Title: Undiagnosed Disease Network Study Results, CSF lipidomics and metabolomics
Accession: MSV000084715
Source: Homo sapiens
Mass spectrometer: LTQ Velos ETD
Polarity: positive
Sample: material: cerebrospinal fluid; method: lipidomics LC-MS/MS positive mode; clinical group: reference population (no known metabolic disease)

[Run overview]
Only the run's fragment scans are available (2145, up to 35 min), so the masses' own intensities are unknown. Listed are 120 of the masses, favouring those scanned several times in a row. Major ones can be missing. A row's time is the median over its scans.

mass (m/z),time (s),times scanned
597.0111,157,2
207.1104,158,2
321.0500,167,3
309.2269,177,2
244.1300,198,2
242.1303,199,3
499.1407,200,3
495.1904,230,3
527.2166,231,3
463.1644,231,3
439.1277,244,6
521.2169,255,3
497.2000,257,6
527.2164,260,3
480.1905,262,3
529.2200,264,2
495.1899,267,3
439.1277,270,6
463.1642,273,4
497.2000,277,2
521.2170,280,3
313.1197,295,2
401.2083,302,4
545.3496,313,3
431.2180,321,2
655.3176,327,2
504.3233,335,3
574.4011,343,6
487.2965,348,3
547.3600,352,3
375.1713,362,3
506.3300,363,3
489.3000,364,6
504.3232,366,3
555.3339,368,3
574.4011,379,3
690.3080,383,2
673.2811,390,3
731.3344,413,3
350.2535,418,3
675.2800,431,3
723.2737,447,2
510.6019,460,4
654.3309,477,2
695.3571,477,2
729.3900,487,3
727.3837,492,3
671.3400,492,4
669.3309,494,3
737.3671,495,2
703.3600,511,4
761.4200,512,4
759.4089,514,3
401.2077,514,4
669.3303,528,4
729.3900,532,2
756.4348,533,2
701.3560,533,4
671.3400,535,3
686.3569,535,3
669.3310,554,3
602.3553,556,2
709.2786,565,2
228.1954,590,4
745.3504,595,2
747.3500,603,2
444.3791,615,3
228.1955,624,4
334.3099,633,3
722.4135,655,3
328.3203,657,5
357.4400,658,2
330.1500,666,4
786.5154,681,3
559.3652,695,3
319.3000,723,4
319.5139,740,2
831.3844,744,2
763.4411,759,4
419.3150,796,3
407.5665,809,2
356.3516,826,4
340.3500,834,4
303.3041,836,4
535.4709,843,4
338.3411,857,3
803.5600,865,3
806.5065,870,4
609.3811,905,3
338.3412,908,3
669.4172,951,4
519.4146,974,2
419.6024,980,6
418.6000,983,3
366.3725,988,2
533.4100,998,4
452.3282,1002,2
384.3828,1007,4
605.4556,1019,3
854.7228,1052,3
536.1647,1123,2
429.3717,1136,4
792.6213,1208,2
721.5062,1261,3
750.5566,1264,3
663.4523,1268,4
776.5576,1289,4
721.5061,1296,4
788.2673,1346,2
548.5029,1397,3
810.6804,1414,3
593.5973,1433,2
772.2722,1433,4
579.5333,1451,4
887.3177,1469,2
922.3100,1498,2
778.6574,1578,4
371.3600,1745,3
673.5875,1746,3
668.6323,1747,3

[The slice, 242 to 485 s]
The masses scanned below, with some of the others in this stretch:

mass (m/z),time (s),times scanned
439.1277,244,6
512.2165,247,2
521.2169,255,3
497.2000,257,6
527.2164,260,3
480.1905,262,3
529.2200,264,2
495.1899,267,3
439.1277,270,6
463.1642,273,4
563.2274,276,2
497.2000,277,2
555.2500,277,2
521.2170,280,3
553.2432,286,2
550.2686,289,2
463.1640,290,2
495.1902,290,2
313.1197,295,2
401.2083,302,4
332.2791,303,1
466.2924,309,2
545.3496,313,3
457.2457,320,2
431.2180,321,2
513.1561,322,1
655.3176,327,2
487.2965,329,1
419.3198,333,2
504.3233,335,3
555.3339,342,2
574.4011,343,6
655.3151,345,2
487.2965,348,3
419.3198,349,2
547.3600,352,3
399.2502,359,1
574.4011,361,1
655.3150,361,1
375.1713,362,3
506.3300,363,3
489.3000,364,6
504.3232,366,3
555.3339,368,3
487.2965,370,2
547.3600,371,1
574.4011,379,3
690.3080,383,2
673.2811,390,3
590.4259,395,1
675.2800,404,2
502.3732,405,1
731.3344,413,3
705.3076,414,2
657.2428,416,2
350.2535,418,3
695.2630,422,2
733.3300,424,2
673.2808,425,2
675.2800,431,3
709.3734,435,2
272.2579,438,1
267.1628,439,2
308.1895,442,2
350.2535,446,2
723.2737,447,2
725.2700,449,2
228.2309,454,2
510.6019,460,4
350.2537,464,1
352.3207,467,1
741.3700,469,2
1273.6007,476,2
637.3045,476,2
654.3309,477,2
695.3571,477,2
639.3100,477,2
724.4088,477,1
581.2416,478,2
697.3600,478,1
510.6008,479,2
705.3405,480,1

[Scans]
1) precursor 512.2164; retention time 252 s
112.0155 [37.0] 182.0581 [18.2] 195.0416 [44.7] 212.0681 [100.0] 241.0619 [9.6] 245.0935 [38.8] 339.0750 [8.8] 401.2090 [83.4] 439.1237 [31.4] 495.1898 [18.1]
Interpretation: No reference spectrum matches. Ranked ion formulas (unconfirmed): C21H40NO9P2+ 0.82. If C21H40NO9P2+: peaks explained: 495.1898 C21H37O9P2+, 401.2090 C20H34O6P+, 339.0750 C12H21O7P2+, 245.0935 C11H18O4P+, 241.0619 C11H14O4P+, 212.0681 C6H15NO5P+, 195.0416 C6H12O5P+, 182.0581 C5H13NO4P+. Precursor loses NH3 to 495.1898.

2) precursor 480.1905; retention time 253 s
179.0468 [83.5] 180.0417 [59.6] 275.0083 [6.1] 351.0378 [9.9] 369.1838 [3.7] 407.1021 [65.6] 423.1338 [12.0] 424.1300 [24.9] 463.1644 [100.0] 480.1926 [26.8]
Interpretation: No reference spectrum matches. Ranked ion formulas (unconfirmed): C20H36NO8P2+ 0.41. Precursor loses NH3 to 463.1644, C4H8 to 424.1300.

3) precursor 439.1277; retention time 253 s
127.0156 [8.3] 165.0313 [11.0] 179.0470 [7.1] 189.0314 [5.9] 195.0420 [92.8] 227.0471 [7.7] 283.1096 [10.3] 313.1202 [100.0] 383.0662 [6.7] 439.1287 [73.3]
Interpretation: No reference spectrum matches. Ranked ion formulas (unconfirmed): C17H29O9P2+ 0.44.

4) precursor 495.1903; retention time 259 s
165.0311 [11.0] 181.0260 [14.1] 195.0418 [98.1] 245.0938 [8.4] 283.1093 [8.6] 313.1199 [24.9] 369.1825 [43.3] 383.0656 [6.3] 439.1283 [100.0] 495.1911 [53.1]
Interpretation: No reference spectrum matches. Ranked ion formulas (unconfirmed): C21H37O9P2+ 0.79. If right, neutral C21H36O9P2, [M+H]+. If C21H37O9P2+: assigned ions: 439.1283 C17H29O9P2+, 383.0656 C13H21O9P2+, 369.1825 C19H30O5P+, 313.1199 C15H22O5P+, 283.1093 C14H20O4P+, 245.0938 C11H18O4P+, 195.0418 C6H12O5P+, 181.0260 C5H10O5P+, 165.0311 C5H10O4P+. Precursor loses C4H8 to 439.1283.

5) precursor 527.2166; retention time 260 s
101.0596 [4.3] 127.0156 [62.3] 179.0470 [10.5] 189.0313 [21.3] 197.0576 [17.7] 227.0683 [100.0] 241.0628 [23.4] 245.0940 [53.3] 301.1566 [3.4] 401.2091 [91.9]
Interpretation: Ion C22H41O10P2+, likely [M+H]+ of C22H40O10P2; structure open. Estimated probability 0.81.
Structure candidates for C22H40O10P2 [M+H]+, most likely first:
  COP(=O)(OC)OCC(CO)(CO)COP(=O)(OC)Oc1ccc(C(C)(C)C)cc1C(C)(C)C (in silico), p=14%
  something else, p=86%
Peak assignments:
  101.0596 C5H9O2+
  127.0156 C2H8O4P+
  179.0470 C6H12O4P+
  189.0313 C7H10O4P+
  197.0576 C6H14O5P+
  227.0683 C7H16O6P+
  241.0628 C11H14O4P+
  245.0940 C11H18O4P+
  401.2091 C20H34O6P+

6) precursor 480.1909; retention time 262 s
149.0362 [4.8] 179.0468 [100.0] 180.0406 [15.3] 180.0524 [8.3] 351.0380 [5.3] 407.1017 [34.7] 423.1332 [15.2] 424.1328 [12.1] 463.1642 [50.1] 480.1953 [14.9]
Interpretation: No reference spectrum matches. Formula: undetermined. Precursor loses NH3 to 463.1642.

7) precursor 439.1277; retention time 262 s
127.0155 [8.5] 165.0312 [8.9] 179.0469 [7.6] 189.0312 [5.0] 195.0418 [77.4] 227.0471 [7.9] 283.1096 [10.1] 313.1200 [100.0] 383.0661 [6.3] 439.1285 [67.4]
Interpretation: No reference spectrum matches. Ranked ion formulas (unconfirmed): C17H29O9P2+ 0.42; C22H25NaO6P+ 0.22.

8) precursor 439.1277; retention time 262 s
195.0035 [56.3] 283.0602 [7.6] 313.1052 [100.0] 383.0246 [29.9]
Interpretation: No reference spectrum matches. Ranked ion formulas (unconfirmed): C18H23N4O7S+ 0.37.

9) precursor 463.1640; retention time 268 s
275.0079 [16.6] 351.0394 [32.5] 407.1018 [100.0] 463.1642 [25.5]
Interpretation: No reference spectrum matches. Ranked ion formulas (unconfirmed): C20H33O8P2+ 0.43. Precursor loses C4H8 to 407.1018.

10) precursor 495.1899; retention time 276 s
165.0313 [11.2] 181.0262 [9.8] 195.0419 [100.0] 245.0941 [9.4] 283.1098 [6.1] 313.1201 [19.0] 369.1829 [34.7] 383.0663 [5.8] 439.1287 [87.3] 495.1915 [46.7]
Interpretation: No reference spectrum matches. Ranked ion formulas (unconfirmed): C21H37O9P2+ 0.84. If right, neutral C21H36O9P2, [M+H]+. If C21H37O9P2+: assigned ions: 439.1287 C17H29O9P2+, 383.0663 C13H21O9P2+, 369.1829 C19H30O5P+, 313.1201 C15H22O5P+, 283.1098 C14H20O4P+, 245.0941 C11H18O4P+, 195.0419 C6H12O5P+, 181.0262 C5H10O5P+, 165.0313 C5H10O4P+. Precursor loses C4H8 to 439.1287.

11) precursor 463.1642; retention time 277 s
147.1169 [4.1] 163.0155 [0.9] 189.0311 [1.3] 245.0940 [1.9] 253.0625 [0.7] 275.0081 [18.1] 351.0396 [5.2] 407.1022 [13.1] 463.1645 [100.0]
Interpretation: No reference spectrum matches. Ranked ion formulas (unconfirmed): C20H33O8P2+ 0.31. Precursor loses C4H8 to 407.1022. By mass alone: 147.1169 C11H15+.

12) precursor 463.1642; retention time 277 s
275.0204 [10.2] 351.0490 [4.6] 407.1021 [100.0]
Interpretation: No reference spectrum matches. Ranked ion formulas (unconfirmed): C21H27N4O6S+ 0.18. Precursor loses C4H8 to 407.1021.

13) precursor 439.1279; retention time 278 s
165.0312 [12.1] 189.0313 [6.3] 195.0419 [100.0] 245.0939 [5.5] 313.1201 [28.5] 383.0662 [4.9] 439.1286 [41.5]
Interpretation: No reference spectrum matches. Ranked ion formulas (unconfirmed): C17H29O9P2+ 0.24.

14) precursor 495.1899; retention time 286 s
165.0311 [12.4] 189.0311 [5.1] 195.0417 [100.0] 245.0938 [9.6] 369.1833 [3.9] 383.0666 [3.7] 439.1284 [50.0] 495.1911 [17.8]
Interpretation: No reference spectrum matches. Ranked ion formulas (unconfirmed): C21H37O9P2+ 0.86. If right, neutral C21H36O9P2, [M+H]+. If C21H37O9P2+: assigned ions: 439.1284 C17H29O9P2+, 245.0938 C11H18O4P+, 195.0417 C6H12O5P+, 189.0311 C7H10O4P+, 165.0311 C5H10O4P+. Precursor loses C4H8 to 439.1284.

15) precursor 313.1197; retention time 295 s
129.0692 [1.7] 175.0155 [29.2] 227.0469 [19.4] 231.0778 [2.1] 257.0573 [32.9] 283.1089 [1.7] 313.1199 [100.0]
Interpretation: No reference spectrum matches. Ranked ion formulas (unconfirmed): C15H22O5P+ 0.53; C16H22ClO4+ 0.09. If right, neutral C15H21O5P, [M+H]+. If C15H22O5P+: assigned ions: 283.1089 C14H20O4P+, 257.0573 C11H14O5P+, 231.0778 C10H16O4P+, 227.0469 C10H12O4P+, 175.0155 C6H8O4P+, 129.0692 C10H9+. Precursor loses C4H8 to 257.0573.

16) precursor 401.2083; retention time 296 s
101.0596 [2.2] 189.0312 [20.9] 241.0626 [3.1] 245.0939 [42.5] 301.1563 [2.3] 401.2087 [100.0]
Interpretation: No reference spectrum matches. Ranked ion formulas (unconfirmed): C20H34O6P+ 0.45. By mass alone: 101.0596 C5H9O2+.

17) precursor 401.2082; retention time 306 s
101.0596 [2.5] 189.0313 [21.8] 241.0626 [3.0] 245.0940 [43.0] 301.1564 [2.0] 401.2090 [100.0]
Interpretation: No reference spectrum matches. Ranked ion formulas (unconfirmed): C20H34O6P+ 0.52. If C20H34O6P+: assigned product ions: 301.1564 C15H26O4P+, 245.0940 C11H18O4P+, 241.0626 C11H14O4P+, 189.0313 C7H10O4P+, 101.0596 C5H9O2+.

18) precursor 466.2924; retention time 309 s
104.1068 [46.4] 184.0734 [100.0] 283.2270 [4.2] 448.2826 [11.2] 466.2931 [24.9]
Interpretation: Level 3: LPC 14:1 | C22H44NO7P | [M+H]+.
Peak assignments:
  104.1068 C5H14NO+
  184.0734 C5H15NO4P+
  283.2270 C17H31O3+
  448.2826 C22H43NO6P+ (loss of H2O)
  466.2931 precursor

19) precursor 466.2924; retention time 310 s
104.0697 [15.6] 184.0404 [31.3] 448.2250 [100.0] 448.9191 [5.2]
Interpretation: The ion is C22H45NO7P+. This scan alone may not settle the call. Much of the strong signal is not assigned to this ion.

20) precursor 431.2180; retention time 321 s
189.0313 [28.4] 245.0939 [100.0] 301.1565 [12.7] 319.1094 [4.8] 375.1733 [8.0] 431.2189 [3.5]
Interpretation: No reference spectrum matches. Ranked ion formulas (unconfirmed): C21H36O7P+ 0.71; C26H32NaO4+ 0.22. If C21H36O7P+: assigned product ions: 301.1565 C15H26O4P+, 245.0939 C11H18O4P+, 189.0313 C7H10O4P+.

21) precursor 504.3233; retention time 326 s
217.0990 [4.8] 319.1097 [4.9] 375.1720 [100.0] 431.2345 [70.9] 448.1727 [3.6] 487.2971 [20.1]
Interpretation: Best ion formula, uncertain: C29H47NO4P+. Estimated probability 0.59.
Structure candidates for C29H43O4P [M+NH4]+, most likely first:
  CC(C)(C)c1cc2c(c(C(C)(C)C)c1)OP(=O)(O)Oc1c(cc(C(C)(C)C)cc1C(C)(C)C)C2, p=47%
  something else, p=53%
Peak assignments:
  217.0990 C10H18O3P+
  319.1097 C17H20O4P+
  375.1720 C21H28O4P+
  431.2345 C25H36O4P+ (loss of C4H11N)
  487.2971 C29H44O4P+ (loss of NH3)

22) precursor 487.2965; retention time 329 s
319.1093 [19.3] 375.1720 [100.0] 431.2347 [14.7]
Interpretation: Tentatively CC(C)(C)c1cc2c(c(C(C)(C)C)c1)OP(=O)(O)Oc1c(cc(C(C)(C)C)cc1C(C)(C)C)C2 (C29H43O4P, [M+H]+). Estimated probability 0.54. Likely class: Organic phosphoric acids and derivatives.
Structure candidates for C29H43O4P [M+H]+, most likely first:
  CC(C)(C)c1cc2c(c(C(C)(C)C)c1)OP(=O)(O)Oc1c(cc(C(C)(C)C)cc1C(C)(C)C)C2, p=54%
  CC(C)(C)c1ccc2c(C(C)(C)C)c1Cc1c(C(C)(C)C)ccc(c1C(C)(C)C)OP(=O)(O)O2, p=4%
  COP1(=O)Oc2c(cc(C(C)(C)C)cc2C(C)(C)C)-c2cc(C(C)(C)C)cc(C(C)(C)C)c2O1, p=4%
  CC(C)(C)c1cc2c(c(C(C)(C)C)c1)Cc1c(cc(C(C)(C)C)cc1C(C)(C)C)OP(=O)(O)O2, p=4%
  something else, p=34%
Peak assignments:
  319.1093 C17H20O4P+
  375.1720 C21H28O4P+
  431.2347 C25H36O4P+ (loss of C4H8)

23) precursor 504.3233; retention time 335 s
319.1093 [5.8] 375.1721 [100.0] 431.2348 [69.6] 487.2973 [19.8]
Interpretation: Best ion formula, uncertain: C29H47NO4P+. Estimated probability 0.59.
Structure candidates for C29H43O4P [M+NH4]+, most likely first:
  CC(C)(C)c1cc2c(c(C(C)(C)C)c1)OP(=O)(O)Oc1c(cc(C(C)(C)C)cc1C(C)(C)C)C2, p=47%
  something else, p=53%
Peak assignments:
  319.1093 C17H20O4P+
  375.1721 C21H28O4P+
  431.2348 C25H36O4P+ (loss of C4H11N)
  487.2973 C29H44O4P+ (loss of NH3)

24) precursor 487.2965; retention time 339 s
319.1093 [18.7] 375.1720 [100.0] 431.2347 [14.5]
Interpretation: Tentatively CC(C)(C)c1cc2c(c(C(C)(C)C)c1)OP(=O)(O)Oc1c(cc(C(C)(C)C)cc1C(C)(C)C)C2 (C29H43O4P, [M+H]+). Estimated probability 0.54. Likely class: Organic phosphoric acids and derivatives.
Structure candidates for C29H43O4P [M+H]+, most likely first:
  CC(C)(C)c1cc2c(c(C(C)(C)C)c1)OP(=O)(O)Oc1c(cc(C(C)(C)C)cc1C(C)(C)C)C2, p=54%
  CC(C)(C)c1ccc2c(C(C)(C)C)c1Cc1c(C(C)(C)C)ccc(c1C(C)(C)C)OP(=O)(O)O2, p=4%
  COP1(=O)Oc2c(cc(C(C)(C)C)cc2C(C)(C)C)-c2cc(C(C)(C)C)cc(C(C)(C)C)c2O1, p=4%
  CC(C)(C)c1cc2c(c(C(C)(C)C)c1)Cc1c(cc(C(C)(C)C)cc1C(C)(C)C)OP(=O)(O)O2, p=4%
  something else, p=34%
Peak assignments:
  319.1093 C17H20O4P+
  375.1720 C21H28O4P+
  431.2347 C25H36O4P+ (loss of C4H8)

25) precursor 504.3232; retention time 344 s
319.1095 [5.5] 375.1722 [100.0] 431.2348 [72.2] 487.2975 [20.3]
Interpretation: Best ion formula, uncertain: C29H47NO4P+. Estimated probability 0.59.
Structure candidates for C29H43O4P [M+NH4]+, most likely first:
  CC(C)(C)c1cc2c(c(C(C)(C)C)c1)OP(=O)(O)Oc1c(cc(C(C)(C)C)cc1C(C)(C)C)C2, p=47%
  something else, p=53%
Peak assignments:
  319.1095 C17H20O4P+
  375.1722 C21H28O4P+
  431.2348 C25H36O4P+ (loss of C4H11N)
  487.2975 C29H44O4P+ (loss of NH3)

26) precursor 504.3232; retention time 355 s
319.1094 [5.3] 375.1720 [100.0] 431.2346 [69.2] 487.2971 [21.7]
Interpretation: Best ion formula, uncertain: C29H47NO4P+. Estimated probability 0.59.
Structure candidates for C29H43O4P [M+NH4]+, most likely first:
  CC(C)(C)c1cc2c(c(C(C)(C)C)c1)OP(=O)(O)Oc1c(cc(C(C)(C)C)cc1C(C)(C)C)C2, p=47%
  something else, p=53%
Peak assignments:
  319.1094 C17H20O4P+
  375.1720 C21H28O4P+
  431.2346 C25H36O4P+ (loss of C4H11N)
  487.2971 C29H44O4P+ (loss of NH3)

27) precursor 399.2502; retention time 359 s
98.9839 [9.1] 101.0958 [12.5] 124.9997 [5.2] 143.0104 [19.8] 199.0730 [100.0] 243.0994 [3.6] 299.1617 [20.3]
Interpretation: Level 2: Tri(butoxyethyl)phosphate | C18H39O7P | [M+H]+ | CCCCOCCOP(=O)(OCCOCCCC)OCCOCCCC. (Organic acids and derivatives / Organic phosphoric acids and derivatives).
Peak assignments:
  98.9839 H4O4P+
  101.0958 C6H13O+ (piece *CCOCCCC)
  124.9997 C2H6O4P+
  143.0104 C2H8O5P+
  199.0730 C6H16O5P+
  243.0994 C8H20O6P+
  299.1617 C12H28O6P+ (piece *OP(=O)(OCCOCCCC)OCCOCCCC)

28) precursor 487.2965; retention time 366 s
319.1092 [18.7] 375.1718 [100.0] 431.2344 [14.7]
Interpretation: Tentatively CC(C)(C)c1cc2c(c(C(C)(C)C)c1)OP(=O)(O)Oc1c(cc(C(C)(C)C)cc1C(C)(C)C)C2 (C29H43O4P, [M+H]+). Estimated probability 0.54. Likely class: Organic phosphoric acids and derivatives.
Structure candidates for C29H43O4P [M+H]+, most likely first:
  CC(C)(C)c1cc2c(c(C(C)(C)C)c1)OP(=O)(O)Oc1c(cc(C(C)(C)C)cc1C(C)(C)C)C2, p=54%
  CC(C)(C)c1ccc2c(C(C)(C)C)c1Cc1c(C(C)(C)C)ccc(c1C(C)(C)C)OP(=O)(O)O2, p=4%
  COP1(=O)Oc2c(cc(C(C)(C)C)cc2C(C)(C)C)-c2cc(C(C)(C)C)cc(C(C)(C)C)c2O1, p=4%
  CC(C)(C)c1cc2c(c(C(C)(C)C)c1)Cc1c(cc(C(C)(C)C)cc1C(C)(C)C)OP(=O)(O)O2, p=4%
  something else, p=34%
Peak assignments:
  319.1092 C17H20O4P+
  375.1718 C21H28O4P+
  431.2344 C25H36O4P+ (loss of C4H8)

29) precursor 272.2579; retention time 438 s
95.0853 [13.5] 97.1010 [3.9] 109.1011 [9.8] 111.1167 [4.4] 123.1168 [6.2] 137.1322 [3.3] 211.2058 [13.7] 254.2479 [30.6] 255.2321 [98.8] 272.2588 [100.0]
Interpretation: Formula C16H33NO2, ion [M+H]+. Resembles Myristoyl Ethanolamide (OCCNC(=O)CCCCCCCCCCCCC) but not peak for peak; possibly an isomer. Chain isomers are possible. Belongs to Organic nitrogen compounds / Organonitrogen compounds.
Peak assignments:
  95.0853 C7H11+
  97.1010 C7H13+
  109.1011 C8H13+
  111.1167 C8H15+
  123.1168 C9H15+
  211.2058 C14H27O+ (loss of C2H7NO)
  254.2479 C16H32NO+ (loss of H2O)
  255.2321 C16H31O2+ (loss of NH3)
  272.2588 precursor

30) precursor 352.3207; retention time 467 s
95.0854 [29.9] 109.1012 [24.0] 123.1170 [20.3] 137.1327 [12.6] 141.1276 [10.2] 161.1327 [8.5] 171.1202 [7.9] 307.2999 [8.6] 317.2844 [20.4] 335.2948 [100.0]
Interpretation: The ion is C22H42NO2+. Estimated probability 0.99.
Peak assignments:
  95.0854 C7H11+
  109.1012 C8H13+
  123.1170 C9H15+
  137.1327 C10H17+
  141.1276 C9H17O+
  161.1327 C12H17+
  307.2999 C21H39O+ (loss of CH3NO)
  317.2844 C22H37O+ (loss of H2O + NH3)
  335.2948 C22H39O2+ (loss of NH3)

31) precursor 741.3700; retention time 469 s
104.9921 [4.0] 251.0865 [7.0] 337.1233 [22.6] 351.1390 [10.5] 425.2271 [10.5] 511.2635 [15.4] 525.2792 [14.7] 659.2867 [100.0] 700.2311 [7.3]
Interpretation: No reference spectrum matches. Ranked ion formulas (unconfirmed): C41H54N2NaO9+ 0.18.

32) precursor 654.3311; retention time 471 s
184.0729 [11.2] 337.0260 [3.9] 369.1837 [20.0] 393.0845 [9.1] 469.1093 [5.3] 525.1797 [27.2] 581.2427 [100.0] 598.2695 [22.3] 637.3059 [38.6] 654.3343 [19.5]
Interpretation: Best ion formula, uncertain: C33H54NO8P2+. Estimated probability 0.58.
Peak assignments:
  184.0729 C5H15NO4P+
  369.1837 C19H30O5P+
  393.0845 C15H23O8P2+
  525.1797 C25H35O8P2+
  581.2427 C29H43O8P2+ (loss of C4H11N)
  598.2695 C29H46NO8P2+ (loss of C4H8)
  637.3059 C33H51O8P2+ (loss of NH3)
  654.3343 precursor

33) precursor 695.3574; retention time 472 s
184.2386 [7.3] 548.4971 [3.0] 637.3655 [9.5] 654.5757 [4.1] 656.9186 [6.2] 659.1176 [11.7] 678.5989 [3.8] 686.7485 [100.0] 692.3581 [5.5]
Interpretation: Best ion formula, uncertain: C35H57N2O8P2+. Another ion of the same compound would help confirm this. Much of the strong signal is not assigned to this ion.

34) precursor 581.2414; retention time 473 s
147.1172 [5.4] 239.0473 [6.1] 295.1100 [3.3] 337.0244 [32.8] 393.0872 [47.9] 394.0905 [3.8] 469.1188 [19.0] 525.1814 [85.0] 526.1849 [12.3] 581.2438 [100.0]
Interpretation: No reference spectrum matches. Formula: undetermined. Precursor loses C4H8 to 525.1814. By mass alone: 147.1172 C11H15+.

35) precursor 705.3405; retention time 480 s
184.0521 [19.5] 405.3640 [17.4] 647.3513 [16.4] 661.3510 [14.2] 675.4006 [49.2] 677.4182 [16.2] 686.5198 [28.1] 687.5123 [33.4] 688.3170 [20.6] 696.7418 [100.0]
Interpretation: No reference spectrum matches. Formula: undetermined. Precursor loses NH3 to 688.3170, CO2 to 661.3510.

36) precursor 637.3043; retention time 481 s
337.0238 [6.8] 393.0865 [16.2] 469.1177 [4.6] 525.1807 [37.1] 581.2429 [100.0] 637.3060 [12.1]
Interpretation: Best ion formula, uncertain: C33H51O8P2+. Another ion of the same compound would help confirm this. Estimated probability 0.69.
Peak assignments:
  337.0238 C11H15O8P2+
  393.0865 C15H23O8P2+
  469.1177 C21H27O8P2+
  525.1807 C25H35O8P2+
  581.2429 C29H43O8P2+ (loss of C4H8)
  637.3060 precursor

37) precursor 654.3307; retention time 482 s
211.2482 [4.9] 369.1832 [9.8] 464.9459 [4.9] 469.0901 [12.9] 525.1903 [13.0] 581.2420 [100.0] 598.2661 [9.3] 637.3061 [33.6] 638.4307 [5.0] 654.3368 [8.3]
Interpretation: Ion C33H54NO8P2+, likely [M+NH4]+ of C33H50O8P2; structure open. This scan alone may not settle the call. Estimated probability 0.75.
Structure candidates for C33H50O8P2 [M+NH4]+, most likely first:
  CC(C)(C)c1ccc(OP2(=O)OCC3(CO2)COP(=O)(Oc2ccc(C(C)(C)C)cc2C(C)(C)C)OC3)c(C(C)(C)C)c1, p=28%
  something else, p=72%
Peak assignments:
  369.1832 C19H30O5P+
  581.2420 C29H43O8P2+ (loss of C4H11N)
  637.3061 C33H51O8P2+ (loss of NH3)
  654.3368 precursor

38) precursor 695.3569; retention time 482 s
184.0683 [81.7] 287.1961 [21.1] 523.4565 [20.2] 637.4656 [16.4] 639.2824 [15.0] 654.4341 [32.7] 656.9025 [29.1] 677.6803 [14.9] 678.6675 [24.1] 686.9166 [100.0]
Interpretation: Best ion formula, uncertain: C35H57N2O8P2+. Another ion of the same compound would help confirm this. Much of the strong signal is not assigned to this ion.

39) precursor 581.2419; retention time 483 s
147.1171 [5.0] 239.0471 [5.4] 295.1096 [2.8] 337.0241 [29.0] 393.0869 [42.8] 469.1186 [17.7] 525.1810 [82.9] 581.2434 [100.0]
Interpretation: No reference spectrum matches. Ranked ion formulas (unconfirmed): C29H43O8P2+ 0.16. Precursor loses C4H8 to 525.1810. By mass alone: 147.1171 C11H15+.

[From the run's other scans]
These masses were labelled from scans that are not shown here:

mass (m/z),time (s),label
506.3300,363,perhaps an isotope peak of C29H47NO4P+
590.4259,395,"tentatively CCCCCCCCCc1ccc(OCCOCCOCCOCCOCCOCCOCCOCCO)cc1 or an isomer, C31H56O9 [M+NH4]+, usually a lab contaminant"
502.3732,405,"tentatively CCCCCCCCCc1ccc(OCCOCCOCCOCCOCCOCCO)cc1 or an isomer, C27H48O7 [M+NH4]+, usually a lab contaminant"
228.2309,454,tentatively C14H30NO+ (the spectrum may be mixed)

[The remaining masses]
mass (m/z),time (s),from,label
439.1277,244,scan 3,unlabelled
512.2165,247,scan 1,unlabelled
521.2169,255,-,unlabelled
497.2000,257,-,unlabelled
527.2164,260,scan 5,probably C22H40O10P2 [M+H]+
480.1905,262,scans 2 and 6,unlabelled
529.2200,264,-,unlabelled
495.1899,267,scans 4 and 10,unlabelled
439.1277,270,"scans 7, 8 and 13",unlabelled
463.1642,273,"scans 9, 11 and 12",unlabelled
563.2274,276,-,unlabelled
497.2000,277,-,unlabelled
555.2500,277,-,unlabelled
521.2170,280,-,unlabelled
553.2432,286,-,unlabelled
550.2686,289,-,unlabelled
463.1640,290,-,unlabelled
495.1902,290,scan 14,unlabelled
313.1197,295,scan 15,unlabelled
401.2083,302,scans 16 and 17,unlabelled
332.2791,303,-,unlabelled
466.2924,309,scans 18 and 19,"LPC 14:1, C22H44NO7P [M+H]+"
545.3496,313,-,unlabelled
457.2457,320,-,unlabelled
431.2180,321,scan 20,unlabelled
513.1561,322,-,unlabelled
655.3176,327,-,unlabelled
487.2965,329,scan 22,"tentatively CC(C)(C)c1cc2c(c(C(C)(C)C)c1)OP(=O)(O)Oc1c(cc(C(C)(C)C)cc1C(C)(C)C)C2, C29H43O4P [M+H]+, usually a lab contaminant"
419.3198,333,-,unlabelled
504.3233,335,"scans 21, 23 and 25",tentatively C29H47NO4P+
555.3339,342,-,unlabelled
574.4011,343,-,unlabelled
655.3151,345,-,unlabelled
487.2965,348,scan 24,"tentatively CC(C)(C)c1cc2c(c(C(C)(C)C)c1)OP(=O)(O)Oc1c(cc(C(C)(C)C)cc1C(C)(C)C)C2, C29H43O4P [M+H]+, usually a lab contaminant"
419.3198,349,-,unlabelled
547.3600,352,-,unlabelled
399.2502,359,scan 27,"putatively Tri(butoxyethyl)phosphate, C18H39O7P [M+H]+, usually a lab contaminant"
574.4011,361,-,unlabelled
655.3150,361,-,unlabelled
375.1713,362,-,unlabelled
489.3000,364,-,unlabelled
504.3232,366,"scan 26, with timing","probably [M+NH4]+ of the molecule that gives 487.2965 (C29H43O4P), usually a lab contaminant"
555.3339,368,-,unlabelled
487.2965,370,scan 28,"tentatively CC(C)(C)c1cc2c(c(C(C)(C)C)c1)OP(=O)(O)Oc1c(cc(C(C)(C)C)cc1C(C)(C)C)C2, C29H43O4P [M+H]+, usually a lab contaminant"
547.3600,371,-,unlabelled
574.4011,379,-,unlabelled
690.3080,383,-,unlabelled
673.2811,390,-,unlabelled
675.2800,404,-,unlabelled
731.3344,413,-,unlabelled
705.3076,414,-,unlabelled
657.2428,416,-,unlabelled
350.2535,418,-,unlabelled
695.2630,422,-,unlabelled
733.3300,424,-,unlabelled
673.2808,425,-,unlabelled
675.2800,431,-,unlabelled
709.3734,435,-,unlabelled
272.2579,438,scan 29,"tentatively Myristoyl Ethanolamide or an isomer, C16H33NO2 [M+H]+"
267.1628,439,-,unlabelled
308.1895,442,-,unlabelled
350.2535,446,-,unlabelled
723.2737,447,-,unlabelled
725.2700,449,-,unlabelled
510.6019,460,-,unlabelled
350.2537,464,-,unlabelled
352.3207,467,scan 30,C22H42NO2+
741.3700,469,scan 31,unlabelled
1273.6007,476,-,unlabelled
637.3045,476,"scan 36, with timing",probably [M+H]+ of the molecule that gives 654.3309 (C33H50O8P2)
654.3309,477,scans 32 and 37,probably C33H50O8P2 [M+NH4]+
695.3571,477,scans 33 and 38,tentatively C35H57N2O8P2+ (the spectrum may be mixed)
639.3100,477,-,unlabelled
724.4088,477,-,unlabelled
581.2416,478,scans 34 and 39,unlabelled
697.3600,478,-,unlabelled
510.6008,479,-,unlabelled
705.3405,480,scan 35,unlabelled

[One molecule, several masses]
- At 370 s, 2 masses probably come from one molecule, tentatively CC(C)(C)c1cc2c(c(C(C)(C)C)c1)OP(=O)(O)Oc1c(cc(C(C)(C)C)cc1C(C)(C)C)C2 (C29H43O4P), usually a lab contaminant: 487.2965 [M+H]+ and 504.3232 [M+NH4]+.
- At 477 s, 2 masses probably come from one molecule, C33H50O8P2: 654.3309 [M+NH4]+ and 637.3045 [M+H]+.